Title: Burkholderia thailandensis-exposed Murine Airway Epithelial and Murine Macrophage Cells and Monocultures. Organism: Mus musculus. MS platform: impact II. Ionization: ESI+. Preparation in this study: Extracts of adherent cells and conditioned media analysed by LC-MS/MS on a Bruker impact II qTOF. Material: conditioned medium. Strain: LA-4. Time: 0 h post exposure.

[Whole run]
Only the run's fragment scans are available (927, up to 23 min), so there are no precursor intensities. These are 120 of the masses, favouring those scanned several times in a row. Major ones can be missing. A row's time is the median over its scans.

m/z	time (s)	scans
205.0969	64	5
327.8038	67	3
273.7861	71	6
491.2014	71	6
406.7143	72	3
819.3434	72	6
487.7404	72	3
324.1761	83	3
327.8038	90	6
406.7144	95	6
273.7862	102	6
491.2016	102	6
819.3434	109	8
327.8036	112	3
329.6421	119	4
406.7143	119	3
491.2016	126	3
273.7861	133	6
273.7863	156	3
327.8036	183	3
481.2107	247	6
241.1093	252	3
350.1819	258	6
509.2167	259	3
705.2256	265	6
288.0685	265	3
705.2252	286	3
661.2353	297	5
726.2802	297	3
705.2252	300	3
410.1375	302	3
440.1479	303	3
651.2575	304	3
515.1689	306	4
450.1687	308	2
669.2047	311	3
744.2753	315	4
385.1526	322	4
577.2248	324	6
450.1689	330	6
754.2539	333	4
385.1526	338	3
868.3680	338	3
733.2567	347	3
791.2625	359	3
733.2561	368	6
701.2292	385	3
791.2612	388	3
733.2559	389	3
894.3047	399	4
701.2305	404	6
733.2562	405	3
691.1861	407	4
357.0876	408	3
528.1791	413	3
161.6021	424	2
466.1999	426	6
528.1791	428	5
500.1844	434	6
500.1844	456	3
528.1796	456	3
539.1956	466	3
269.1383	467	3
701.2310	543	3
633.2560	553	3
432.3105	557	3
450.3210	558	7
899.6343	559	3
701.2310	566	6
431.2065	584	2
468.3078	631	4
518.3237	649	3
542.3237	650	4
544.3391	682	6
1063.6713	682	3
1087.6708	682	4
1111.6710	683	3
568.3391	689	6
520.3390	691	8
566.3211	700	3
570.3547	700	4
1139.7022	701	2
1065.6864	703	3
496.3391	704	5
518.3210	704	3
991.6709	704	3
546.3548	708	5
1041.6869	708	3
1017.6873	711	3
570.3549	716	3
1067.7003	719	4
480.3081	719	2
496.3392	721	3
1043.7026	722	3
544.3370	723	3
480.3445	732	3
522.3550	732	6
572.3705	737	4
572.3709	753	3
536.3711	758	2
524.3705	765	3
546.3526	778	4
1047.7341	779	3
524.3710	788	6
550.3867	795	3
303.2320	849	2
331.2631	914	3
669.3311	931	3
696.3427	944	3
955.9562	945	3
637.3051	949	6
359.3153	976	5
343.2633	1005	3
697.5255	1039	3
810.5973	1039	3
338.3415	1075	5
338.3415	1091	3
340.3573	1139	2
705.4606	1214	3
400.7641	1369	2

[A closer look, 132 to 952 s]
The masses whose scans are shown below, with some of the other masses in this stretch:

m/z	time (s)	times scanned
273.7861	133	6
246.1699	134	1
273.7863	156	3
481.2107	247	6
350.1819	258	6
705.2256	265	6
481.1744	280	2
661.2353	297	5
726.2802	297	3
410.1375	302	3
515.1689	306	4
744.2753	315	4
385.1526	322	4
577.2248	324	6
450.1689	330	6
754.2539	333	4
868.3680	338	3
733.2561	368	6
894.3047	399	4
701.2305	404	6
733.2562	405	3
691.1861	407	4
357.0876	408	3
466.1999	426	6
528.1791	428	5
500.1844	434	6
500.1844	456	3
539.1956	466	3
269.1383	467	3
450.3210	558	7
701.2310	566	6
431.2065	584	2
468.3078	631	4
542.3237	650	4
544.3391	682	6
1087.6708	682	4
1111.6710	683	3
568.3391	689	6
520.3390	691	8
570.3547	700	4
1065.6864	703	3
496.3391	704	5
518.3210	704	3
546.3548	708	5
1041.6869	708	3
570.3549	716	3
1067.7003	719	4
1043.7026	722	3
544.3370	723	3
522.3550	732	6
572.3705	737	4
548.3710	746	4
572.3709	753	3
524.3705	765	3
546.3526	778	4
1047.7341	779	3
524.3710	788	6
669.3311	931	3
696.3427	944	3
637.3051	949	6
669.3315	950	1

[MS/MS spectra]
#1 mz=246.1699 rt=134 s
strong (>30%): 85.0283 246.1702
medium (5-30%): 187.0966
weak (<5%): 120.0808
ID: The ion is C12H24NO4+. (p = 0.98).
Fragment ions:
  85.0283 C4H5O2+
  187.0966 C9H15O4+
  246.1702 C12H24NO4+ (precursor)

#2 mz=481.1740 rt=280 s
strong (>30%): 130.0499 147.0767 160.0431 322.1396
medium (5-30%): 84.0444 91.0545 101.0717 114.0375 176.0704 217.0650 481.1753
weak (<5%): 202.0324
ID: Ion C21H29N4O7S+, likely [M+H]+ of C21H28N4O7S; structure open. (p = 0.93).
Fragment ions:
  84.0444 C4H6NO+
  91.0545 C7H7+
  101.0717 C4H9N2O+
  114.0375 C5H8NS+
  130.0499 C5H8NO3+
  147.0767 C5H11N2O3+
  160.0431 C6H10NO2S+
  176.0704 C10H10NO2+
  322.1396 C15H20N3O5+
  481.1753 C21H29N4O7S+ (precursor)
Possible structures for C21H28N4O7S [M+H]+ (probability):
  CC1(C)SC(C(NC(=O)Cc2ccccc2)C(=O)NC(CCC(N)=O)C(=O)O)NC1C(=O)O (in silico) (19%)
  none of these (81%)

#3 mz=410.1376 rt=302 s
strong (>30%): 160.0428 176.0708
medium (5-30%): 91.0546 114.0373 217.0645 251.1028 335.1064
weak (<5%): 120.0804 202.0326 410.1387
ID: Ion C18H24N3O6S+, likely [M+H]+ of C18H23N3O6S; structure open. (p = 0.94).
Fragment ions:
  91.0546 C7H7+
  114.0373 C5H8NS+
  160.0428 C6H10NO2S+
  176.0708 C10H10NO2+
  202.0326 C11H8NOS+
  251.1028 C12H15N2O4+
  335.1064 C16H19N2O4S+
  410.1387 C18H24N3O6S+ (precursor)
Possible structures for C18H23N3O6S [M+H]+ (probability):
  CC1(C)SC(C(NC(=O)Cc2ccccc2)C(=O)NCC(=O)O)NC1C(=O)O (in silico) (22%)
  none of these (78%)

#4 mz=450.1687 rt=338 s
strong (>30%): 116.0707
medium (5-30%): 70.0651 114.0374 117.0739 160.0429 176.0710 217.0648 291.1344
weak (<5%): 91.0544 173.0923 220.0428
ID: Ion C21H28N3O6S+, likely [M+H]+ of C21H27N3O6S; structure open. (p = 0.98). Class: Carboxylic acids and derivatives.
Fragment ions:
  70.0651 C4H8N+
  114.0374 C5H8NS+
  116.0707 C5H10NO2+
  160.0429 C6H10NO2S+
  173.0923 C7H13N2O3+
  176.0710 C10H10NO2+
  291.1344 C15H19N2O4+
Possible structures for C21H27N3O6S [M+H]+ (probability):
  CC1(C)SC(C(NC(=O)Cc2ccccc2)C(=O)N2CCCC2C(=O)O)NC1C(=O)O (in silico) (23%)
  none of these (77%)

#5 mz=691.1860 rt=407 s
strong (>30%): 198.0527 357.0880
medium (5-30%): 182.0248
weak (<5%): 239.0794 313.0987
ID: The ion is C32H36N4NaO8S2+. (p = 0.99). Class: Peptidomimetics.
Fragment ions:
  182.0248 C6H9NNaO2S+
  198.0527 C10H9NNaO2+

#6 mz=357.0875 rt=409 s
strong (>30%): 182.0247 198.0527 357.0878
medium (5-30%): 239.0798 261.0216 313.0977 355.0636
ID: Likely Penicillin G, CC1(C)SC2C(NC(=O)Cc3ccccc3)C(=O)N2C1C(=O)O or a close isomer (C16H18N2O4S, [M+Na]+). (p = 0.86). Class: Peptidomimetics.
Fragment ions:
  198.0527 C10H9NNaO2+
  239.0798 C12H12N2NaO2+
  261.0216 C13H9O4S+
  313.0977 C15H18N2NaO2S+
  357.0878 C16H18N2NaO4S+ (precursor)

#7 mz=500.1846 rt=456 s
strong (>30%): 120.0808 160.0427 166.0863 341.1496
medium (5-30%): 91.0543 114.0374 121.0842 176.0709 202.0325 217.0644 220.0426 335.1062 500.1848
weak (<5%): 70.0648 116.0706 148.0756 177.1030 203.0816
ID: Ion C25H30N3O6S+, likely [M+H]+ of C25H29N3O6S; structure open. (p = 0.97). Class: Carboxylic acids and derivatives.
Fragment ions:
  91.0543 C7H7+
  114.0374 C5H8NS+
  120.0808 C8H10N+
  148.0756 C9H10NO+
  160.0427 C6H10NO2S+
  166.0863 C9H12NO2+
  176.0709 C10H10NO2+
  202.0325 C11H8NOS+
  220.0426 C11H10NO2S+
  341.1496 C19H21N2O4+
  500.1848 C25H30N3O6S+ (precursor)
Possible structures for C25H29N3O6S [M+H]+ (probability):
  CC1(C)SC(C(NC(=O)Cc2ccccc2)C(=O)NC(Cc2ccccc2)C(=O)O)NC1C(=O)O (in silico) (23%)
  none of these (77%)

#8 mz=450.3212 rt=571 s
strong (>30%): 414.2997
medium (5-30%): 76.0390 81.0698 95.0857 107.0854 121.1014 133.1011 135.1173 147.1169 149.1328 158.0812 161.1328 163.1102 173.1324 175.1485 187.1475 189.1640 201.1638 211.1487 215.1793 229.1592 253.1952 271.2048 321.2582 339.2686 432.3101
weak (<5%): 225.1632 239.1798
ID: Tentative: Glycoursodeoxycholic acid (C26H43NO5, [M+H]+), C1CC(C(C)CCC(=O)NCC(=O)O)C2(C)CCC3C(C(O)CC4CC(O)CCC43C)C12, or a close isomer. Could also be glycodeoxycholic acid (CC(CCC(=O)NCC(=O)O)C1CCC2C3CCC4CC(O)CCC4(C)C3CC(O)C12C).
Fragment ions:
  76.0390 C2H6NO2+
  81.0698 C6H9+
  95.0857 C7H11+
  107.0854 C8H11+
  121.1014 C9H13+
  133.1011 C10H13+
  135.1173 C10H15+
  147.1169 C11H15+
  149.1328 C11H17+
  158.0812 C7H12NO3+
  161.1328 C12H17+
  173.1324 C13H17+
  175.1485 C13H19+
  187.1475 C14H19+
  189.1640 C14H21+
  201.1638 C15H21+
  211.1487 C16H19+
  215.1793 C16H23+
  229.1592 C16H21O+
  239.1798 C18H23+
  321.2582 C24H33+
  339.2686 C24H35O+
  414.2997 C26H40NO3+
  432.3101 C26H42NO4+

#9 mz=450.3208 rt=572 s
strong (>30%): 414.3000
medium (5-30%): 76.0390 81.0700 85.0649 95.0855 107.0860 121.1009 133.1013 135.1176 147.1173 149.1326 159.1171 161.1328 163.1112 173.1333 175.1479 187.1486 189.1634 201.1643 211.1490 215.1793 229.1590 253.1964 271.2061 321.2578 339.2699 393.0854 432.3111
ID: Level 3: C26H43NO5 | [M+H]+ | Glycoursodeoxycholic acid or isomer | CC(CCC(=O)NCC(=O)O)C1CCC2C3C(O)CC4CC(O)CCC4(C)C3CCC12C The isomer glycodeoxycholic acid (CC(CCC(=O)NCC(=O)O)C1CCC2C3CCC4CC(O)CCC4(C)C3CC(O)C12C) fits about as well.
Fragment ions:
  76.0390 C2H6NO2+
  81.0700 C6H9+
  85.0649 C5H9O+
  95.0855 C7H11+
  107.0860 C8H11+
  121.1009 C9H13+
  133.1013 C10H13+
  135.1176 C10H15+
  147.1173 C11H15+
  149.1326 C11H17+
  159.1171 C12H15+
  161.1328 C12H17+
  163.1112 C11H15O+
  173.1333 C13H17+
  175.1479 C13H19+
  187.1486 C14H19+
  189.1634 C14H21+
  201.1643 C15H21+
  211.1490 C16H19+
  215.1793 C16H23+
  229.1590 C16H21O+
  321.2578 C24H33+
  414.3000 C26H40NO3+
  432.3111 C26H42NO4+

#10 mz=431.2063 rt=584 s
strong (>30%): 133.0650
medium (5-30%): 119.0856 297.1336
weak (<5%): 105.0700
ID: Ion formula probably C24H31O7+. (p = 0.83).
Fragment ions:
  105.0700 C8H9+
  119.0856 C9H11+
  133.0650 C9H9O+
  297.1336 C15H21O6+

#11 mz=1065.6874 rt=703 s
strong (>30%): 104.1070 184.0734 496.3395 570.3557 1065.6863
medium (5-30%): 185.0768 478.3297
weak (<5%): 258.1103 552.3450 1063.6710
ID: A weak lead: LPC 18:1, C26H52NO7P, [2M+Na]+. Another ion of the same compound would help confirm this. (p = 0.51).
Fragment ions:
  104.1070 C5H14NO+
  1065.6863 C52H104N2NaO14P2+ (precursor)

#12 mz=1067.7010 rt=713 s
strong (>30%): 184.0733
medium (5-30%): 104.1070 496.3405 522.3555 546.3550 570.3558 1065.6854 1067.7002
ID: A weak lead: LPC 19:2, C27H52NO7P, [2M+H]+. Another ion of the same compound would help confirm this. (p = 0.78).
Fragment ions:
  104.1070 C5H14NO+
  184.0733 C5H15NO4P+
  496.3405 C24H51NO7P+
  1067.7002 C54H105N2O14P2+ (precursor)

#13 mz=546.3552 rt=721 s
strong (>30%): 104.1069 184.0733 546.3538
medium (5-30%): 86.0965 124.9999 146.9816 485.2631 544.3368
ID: Likely the lipid LPC 20:3 (C28H52NO7P, [M+H]+). (p = 0.71).
Fragment ions:
  86.0965 C5H12N+
  104.1069 C5H14NO+
  124.9999 C2H6O4P+
  184.0733 C5H15NO4P+
  546.3538 C28H53NO7P+ (precursor)

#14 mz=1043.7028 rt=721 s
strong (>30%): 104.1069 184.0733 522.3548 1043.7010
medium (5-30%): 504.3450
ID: The ion is C52H105N2O14P2+. (p = 0.99).
Fragment ions:
  104.1069 C5H14NO+
  184.0733 C5H15NO4P+
  504.3450 C26H51NO6P+
  1043.7010 C52H105N2O14P2+ (precursor)

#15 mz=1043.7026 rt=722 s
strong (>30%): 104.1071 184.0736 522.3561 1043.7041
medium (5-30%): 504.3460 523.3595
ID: The ion is C52H105N2O14P2+.

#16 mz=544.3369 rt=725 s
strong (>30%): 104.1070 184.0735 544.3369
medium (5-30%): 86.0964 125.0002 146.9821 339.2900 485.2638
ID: [M+Na]+ of LPC 18:1, C26H52NO7P. Another ion of the same compound would help confirm this. (p = 0.91).
Fragment ions:
  86.0964 C5H12N+
  104.1070 C5H14NO+
  146.9821 C2H5NaO4P+
  339.2900 C21H39O3+
  485.2638 C23H43NaO7P+

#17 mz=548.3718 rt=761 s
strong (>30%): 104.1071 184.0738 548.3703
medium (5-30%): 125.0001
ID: Likely the lipid LPC 20:2 (C28H54NO7P, [M+H]+). (p = 0.74).
Fragment ions:
  104.1071 C5H14NO+
  125.0001 C2H6O4P+
  184.0738 C5H15NO4P+
  548.3703 C28H55NO7P+ (precursor)

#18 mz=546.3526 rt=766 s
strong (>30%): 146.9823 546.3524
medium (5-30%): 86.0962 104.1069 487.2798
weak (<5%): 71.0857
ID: Ion C26H54NNaO7P+, likely [M+Na]+ of C26H54NO7P; structure open. (p = 0.79).
Fragment ions:
  71.0857 C5H11+
  86.0962 C5H12N+
  104.1069 C5H14NO+
  146.9823 C2H5NaO4P+
  487.2798 C23H45NaO7P+
  546.3524 C26H54NNaO7P+ (precursor)

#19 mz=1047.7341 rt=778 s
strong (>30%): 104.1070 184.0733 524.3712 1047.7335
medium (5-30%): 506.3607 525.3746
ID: This mass peaks at the same time as that of scan 18, and the two masses fit one molecule, C26H54NO7P, as [M+Na]+ there and [2M+H]+ here. That would make the ion C52H109N2O14P2+.

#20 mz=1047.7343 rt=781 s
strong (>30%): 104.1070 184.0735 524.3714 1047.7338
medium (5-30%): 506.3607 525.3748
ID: This mass peaks at the same time as that of scan 18, and the two masses fit one molecule, C26H54NO7P, as [M+Na]+ there and [2M+H]+ here. That would make the ion C52H109N2O14P2+.

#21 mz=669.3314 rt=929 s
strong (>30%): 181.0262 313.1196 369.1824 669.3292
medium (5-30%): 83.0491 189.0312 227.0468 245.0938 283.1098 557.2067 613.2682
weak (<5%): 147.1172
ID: Ion C34H55O9P2+, likely [M+H]+ of C34H54O9P2; structure open. This scan alone may not settle the call. (p = 0.79).
Fragment ions:
  83.0491 C5H7O+
  147.1172 C11H15+
  181.0262 C5H10O5P+
  189.0312 C7H10O4P+
  227.0468 C10H12O4P+
  245.0938 C11H18O4P+
  283.1098 C14H20O4P+
  313.1196 C15H22O5P+
  369.1824 C19H30O5P+
  557.2067 C26H39O9P2+
  613.2682 C30H47O9P2+
  669.3292 C34H55O9P2+ (precursor)
Possible structures for C34H54O9P2 [M+H]+ (probability):
  COP(=O)(OCC1(CO)COP(=O)(Oc2ccc(C(C)(C)C)cc2C(C)(C)C)OC1)Oc1ccc(C(C)(C)C)cc1C(C)(C)C (in silico) (15%)
  none of these (85%)

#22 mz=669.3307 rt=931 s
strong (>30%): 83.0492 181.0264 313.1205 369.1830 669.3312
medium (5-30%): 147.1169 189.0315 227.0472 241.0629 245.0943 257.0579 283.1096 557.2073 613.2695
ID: Ion C34H55O9P2+, likely [M+H]+ of C34H54O9P2; structure open. This scan alone may not settle the call. (p = 0.79).
Fragment ions:
  83.0492 C5H7O+
  147.1169 C11H15+
  181.0264 C5H10O5P+
  189.0315 C7H10O4P+
  227.0472 C10H12O4P+
  241.0629 C11H14O4P+
  245.0943 C11H18O4P+
  257.0579 C11H14O5P+
  283.1096 C14H20O4P+
  313.1205 C15H22O5P+
  369.1830 C19H30O5P+
  557.2073 C26H39O9P2+
  613.2695 C30H47O9P2+
  669.3312 C34H55O9P2+ (precursor)
Possible structures for C34H54O9P2 [M+H]+ (probability):
  COP(=O)(OCC1(CO)COP(=O)(Oc2ccc(C(C)(C)C)cc2C(C)(C)C)OC1)Oc1ccc(C(C)(C)C)cc1C(C)(C)C (in silico) (15%)
  none of these (85%)

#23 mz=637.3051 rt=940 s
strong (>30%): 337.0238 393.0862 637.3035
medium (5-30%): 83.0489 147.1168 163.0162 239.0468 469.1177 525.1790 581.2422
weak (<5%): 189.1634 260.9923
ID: [M+H]+ of C33H50O8P2; best candidate, uncertain: CC(C)(C)c1ccc(OP2(=O)OCC3(CO2)COP(=O)(Oc2ccc(C(C)(C)C)cc2C(C)(C)C)OC3)c(C(C)(C)C)c1. (p = 0.64).
Fragment ions:
  83.0489 C5H7O+
  147.1168 C11H15+
  163.0162 C5H8O4P+
  189.1634 C14H21+
  239.0468 C11H12O4P+
  260.9923 C5H11O8P2+
  337.0238 C11H15O8P2+
  393.0862 C15H23O8P2+
  469.1177 C21H27O8P2+
  525.1790 C25H35O8P2+
  581.2422 C29H43O8P2+
  637.3035 C33H51O8P2+ (precursor)
Possible structures for C33H50O8P2 [M+H]+ (probability):
  CC(C)(C)c1ccc(OP2(=O)OCC3(CO2)COP(=O)(Oc2ccc(C(C)(C)C)cc2C(C)(C)C)OC3)c(C(C)(C)C)c1 (64%)
  none of these (36%)

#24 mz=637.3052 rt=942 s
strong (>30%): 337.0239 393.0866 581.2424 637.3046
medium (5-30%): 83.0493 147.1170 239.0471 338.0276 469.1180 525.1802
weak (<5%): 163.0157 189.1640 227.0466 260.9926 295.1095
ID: [M+H]+ of C33H50O8P2; best candidate, uncertain: CC(C)(C)c1ccc(OP2(=O)OCC3(CO2)COP(=O)(Oc2ccc(C(C)(C)C)cc2C(C)(C)C)OC3)c(C(C)(C)C)c1. (p = 0.63).
Fragment ions:
  83.0493 C5H7O+
  147.1170 C11H15+
  163.0157 C5H8O4P+
  239.0471 C11H12O4P+
  295.1095 C15H20O4P+
  337.0239 C11H15O8P2+
  393.0866 C15H23O8P2+
  469.1180 C21H27O8P2+
  525.1802 C25H35O8P2+
  581.2424 C29H43O8P2+
  637.3046 C33H51O8P2+ (precursor)
Possible structures for C33H50O8P2 [M+H]+ (probability):
  CC(C)(C)c1ccc(OP2(=O)OCC3(CO2)COP(=O)(Oc2ccc(C(C)(C)C)cc2C(C)(C)C)OC3)c(C(C)(C)C)c1 (63%)
  none of these (37%)

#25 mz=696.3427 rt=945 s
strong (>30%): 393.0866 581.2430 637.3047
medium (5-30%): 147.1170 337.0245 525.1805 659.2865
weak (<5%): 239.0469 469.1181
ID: By mass alone: 147.1170 C11H15+. Candidate ion formulas, none certain: C44H46N3O5+ 0.18. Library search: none.

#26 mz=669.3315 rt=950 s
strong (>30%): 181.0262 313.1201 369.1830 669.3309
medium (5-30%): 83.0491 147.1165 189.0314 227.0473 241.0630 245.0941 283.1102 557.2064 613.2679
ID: Ion C34H55O9P2+, likely [M+H]+ of C34H54O9P2; structure open. (p = 0.83).
Fragment ions:
  83.0491 C5H7O+
  147.1165 C11H15+
  181.0262 C5H10O5P+
  189.0314 C7H10O4P+
  227.0473 C10H12O4P+
  241.0630 C11H14O4P+
  245.0941 C11H18O4P+
  283.1102 C14H20O4P+
  313.1201 C15H22O5P+
  369.1830 C19H30O5P+
  557.2064 C26H39O9P2+
  613.2679 C30H47O9P2+
  669.3309 C34H55O9P2+ (precursor)
Possible structures for C34H54O9P2 [M+H]+ (probability):
  COP(=O)(OCC1(CO)COP(=O)(Oc2ccc(C(C)(C)C)cc2C(C)(C)C)OC1)Oc1ccc(C(C)(C)C)cc1C(C)(C)C (in silico) (19%)
  none of these (81%)

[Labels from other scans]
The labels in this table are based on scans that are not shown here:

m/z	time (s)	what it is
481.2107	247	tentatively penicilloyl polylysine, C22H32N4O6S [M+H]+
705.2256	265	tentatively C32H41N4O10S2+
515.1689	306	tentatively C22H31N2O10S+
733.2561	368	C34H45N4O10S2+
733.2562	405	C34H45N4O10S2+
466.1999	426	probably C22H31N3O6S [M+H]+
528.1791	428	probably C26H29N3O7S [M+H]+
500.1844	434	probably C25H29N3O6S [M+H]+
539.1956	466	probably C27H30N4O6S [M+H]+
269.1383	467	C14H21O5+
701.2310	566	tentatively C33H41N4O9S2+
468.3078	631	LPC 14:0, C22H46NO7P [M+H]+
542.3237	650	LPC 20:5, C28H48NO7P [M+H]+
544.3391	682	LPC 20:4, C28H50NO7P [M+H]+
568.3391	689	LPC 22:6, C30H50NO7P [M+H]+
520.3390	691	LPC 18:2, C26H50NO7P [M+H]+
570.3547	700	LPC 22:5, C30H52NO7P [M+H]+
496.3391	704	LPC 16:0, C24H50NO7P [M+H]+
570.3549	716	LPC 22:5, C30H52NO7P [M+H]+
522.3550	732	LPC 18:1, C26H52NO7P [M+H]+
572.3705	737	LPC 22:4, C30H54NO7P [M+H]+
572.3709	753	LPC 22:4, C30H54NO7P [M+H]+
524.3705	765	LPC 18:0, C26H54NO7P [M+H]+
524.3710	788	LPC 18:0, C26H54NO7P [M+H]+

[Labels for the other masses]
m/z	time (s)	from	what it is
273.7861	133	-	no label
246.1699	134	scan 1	C12H24NO4+
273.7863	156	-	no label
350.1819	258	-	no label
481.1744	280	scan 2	probably C21H28N4O7S [M+H]+
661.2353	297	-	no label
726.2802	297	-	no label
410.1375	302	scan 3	probably C18H23N3O6S [M+H]+
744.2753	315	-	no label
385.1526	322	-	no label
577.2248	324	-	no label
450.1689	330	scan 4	probably C21H27N3O6S [M+H]+
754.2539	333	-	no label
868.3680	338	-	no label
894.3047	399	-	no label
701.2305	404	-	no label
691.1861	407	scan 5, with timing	probably [2M+Na]+ of the molecule that gives 357.0876 (likely Penicillin G or an isomer)
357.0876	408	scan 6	likely Penicillin G or an isomer, C16H18N2O4S [M+Na]+
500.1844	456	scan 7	probably C25H29N3O6S [M+H]+
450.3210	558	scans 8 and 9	tentatively Glycoursodeoxycholic acid or an isomer, C26H43NO5 [M+H]+
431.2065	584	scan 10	tentatively C24H31O7+
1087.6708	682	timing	probably [2M+H]+ of the molecule that gives 544.3391 (LPC 20:4)
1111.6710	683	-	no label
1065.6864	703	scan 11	tentatively LPC 18:1, C26H52NO7P [2M+Na]+
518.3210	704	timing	probably [M+Na]+ of the molecule that gives 496.3391 (LPC 16:0)
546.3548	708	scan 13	likely LPC 20:3, C28H52NO7P [M+H]+
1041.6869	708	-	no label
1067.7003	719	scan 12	tentatively LPC 19:2, C27H52NO7P [2M+H]+
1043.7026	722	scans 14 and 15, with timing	probably [2M+H]+ of the molecule that gives 544.3370 (likely LPC 18:1)
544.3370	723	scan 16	likely LPC 18:1, C26H52NO7P [M+Na]+
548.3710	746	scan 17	likely LPC 20:2, C28H54NO7P [M+H]+
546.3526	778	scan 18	probably C26H54NO7P [M+Na]+
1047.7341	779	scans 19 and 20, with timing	probably [2M+H]+ of the molecule that gives 546.3526 (C26H54NO7P)
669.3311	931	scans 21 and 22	probably C34H54O9P2 [M+H]+
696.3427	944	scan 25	no label
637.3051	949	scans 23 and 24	tentatively CC(C)(C)c1ccc(OP2(=O)OCC3(CO2)COP(=O)(Oc2ccc(C(C)(C)C)cc2C(C)(C)C)OC3)c(C(C)(C)C)c1, C33H50O8P2 [M+H]+, usually a lab contaminant
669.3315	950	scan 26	probably C34H54O9P2 [M+H]+

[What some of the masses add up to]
- At 408 s, 2 masses probably come from one molecule, likely Penicillin G or an isomer (C16H18N2O4S): 357.0876 [M+Na]+ and 691.1861 [2M+Na]+.
- At 682 s, 2 masses probably come from one molecule, LPC 20:4 (C28H50NO7P): 544.3391 [M+H]+ and 1087.6708 [2M+H]+.
- At 704 s, 2 masses probably come from one molecule, LPC 16:0 (C24H50NO7P): 496.3391 [M+H]+ and 518.3210 [M+Na]+.
- At 723 s, 2 masses probably come from one molecule, likely LPC 18:1 (C26H52NO7P): 544.3370 [M+Na]+ and 1043.7026 [2M+H]+.
- At 778 s, 2 masses probably come from one molecule, C26H54NO7P: 546.3526 [M+Na]+ and 1047.7341 [2M+H]+.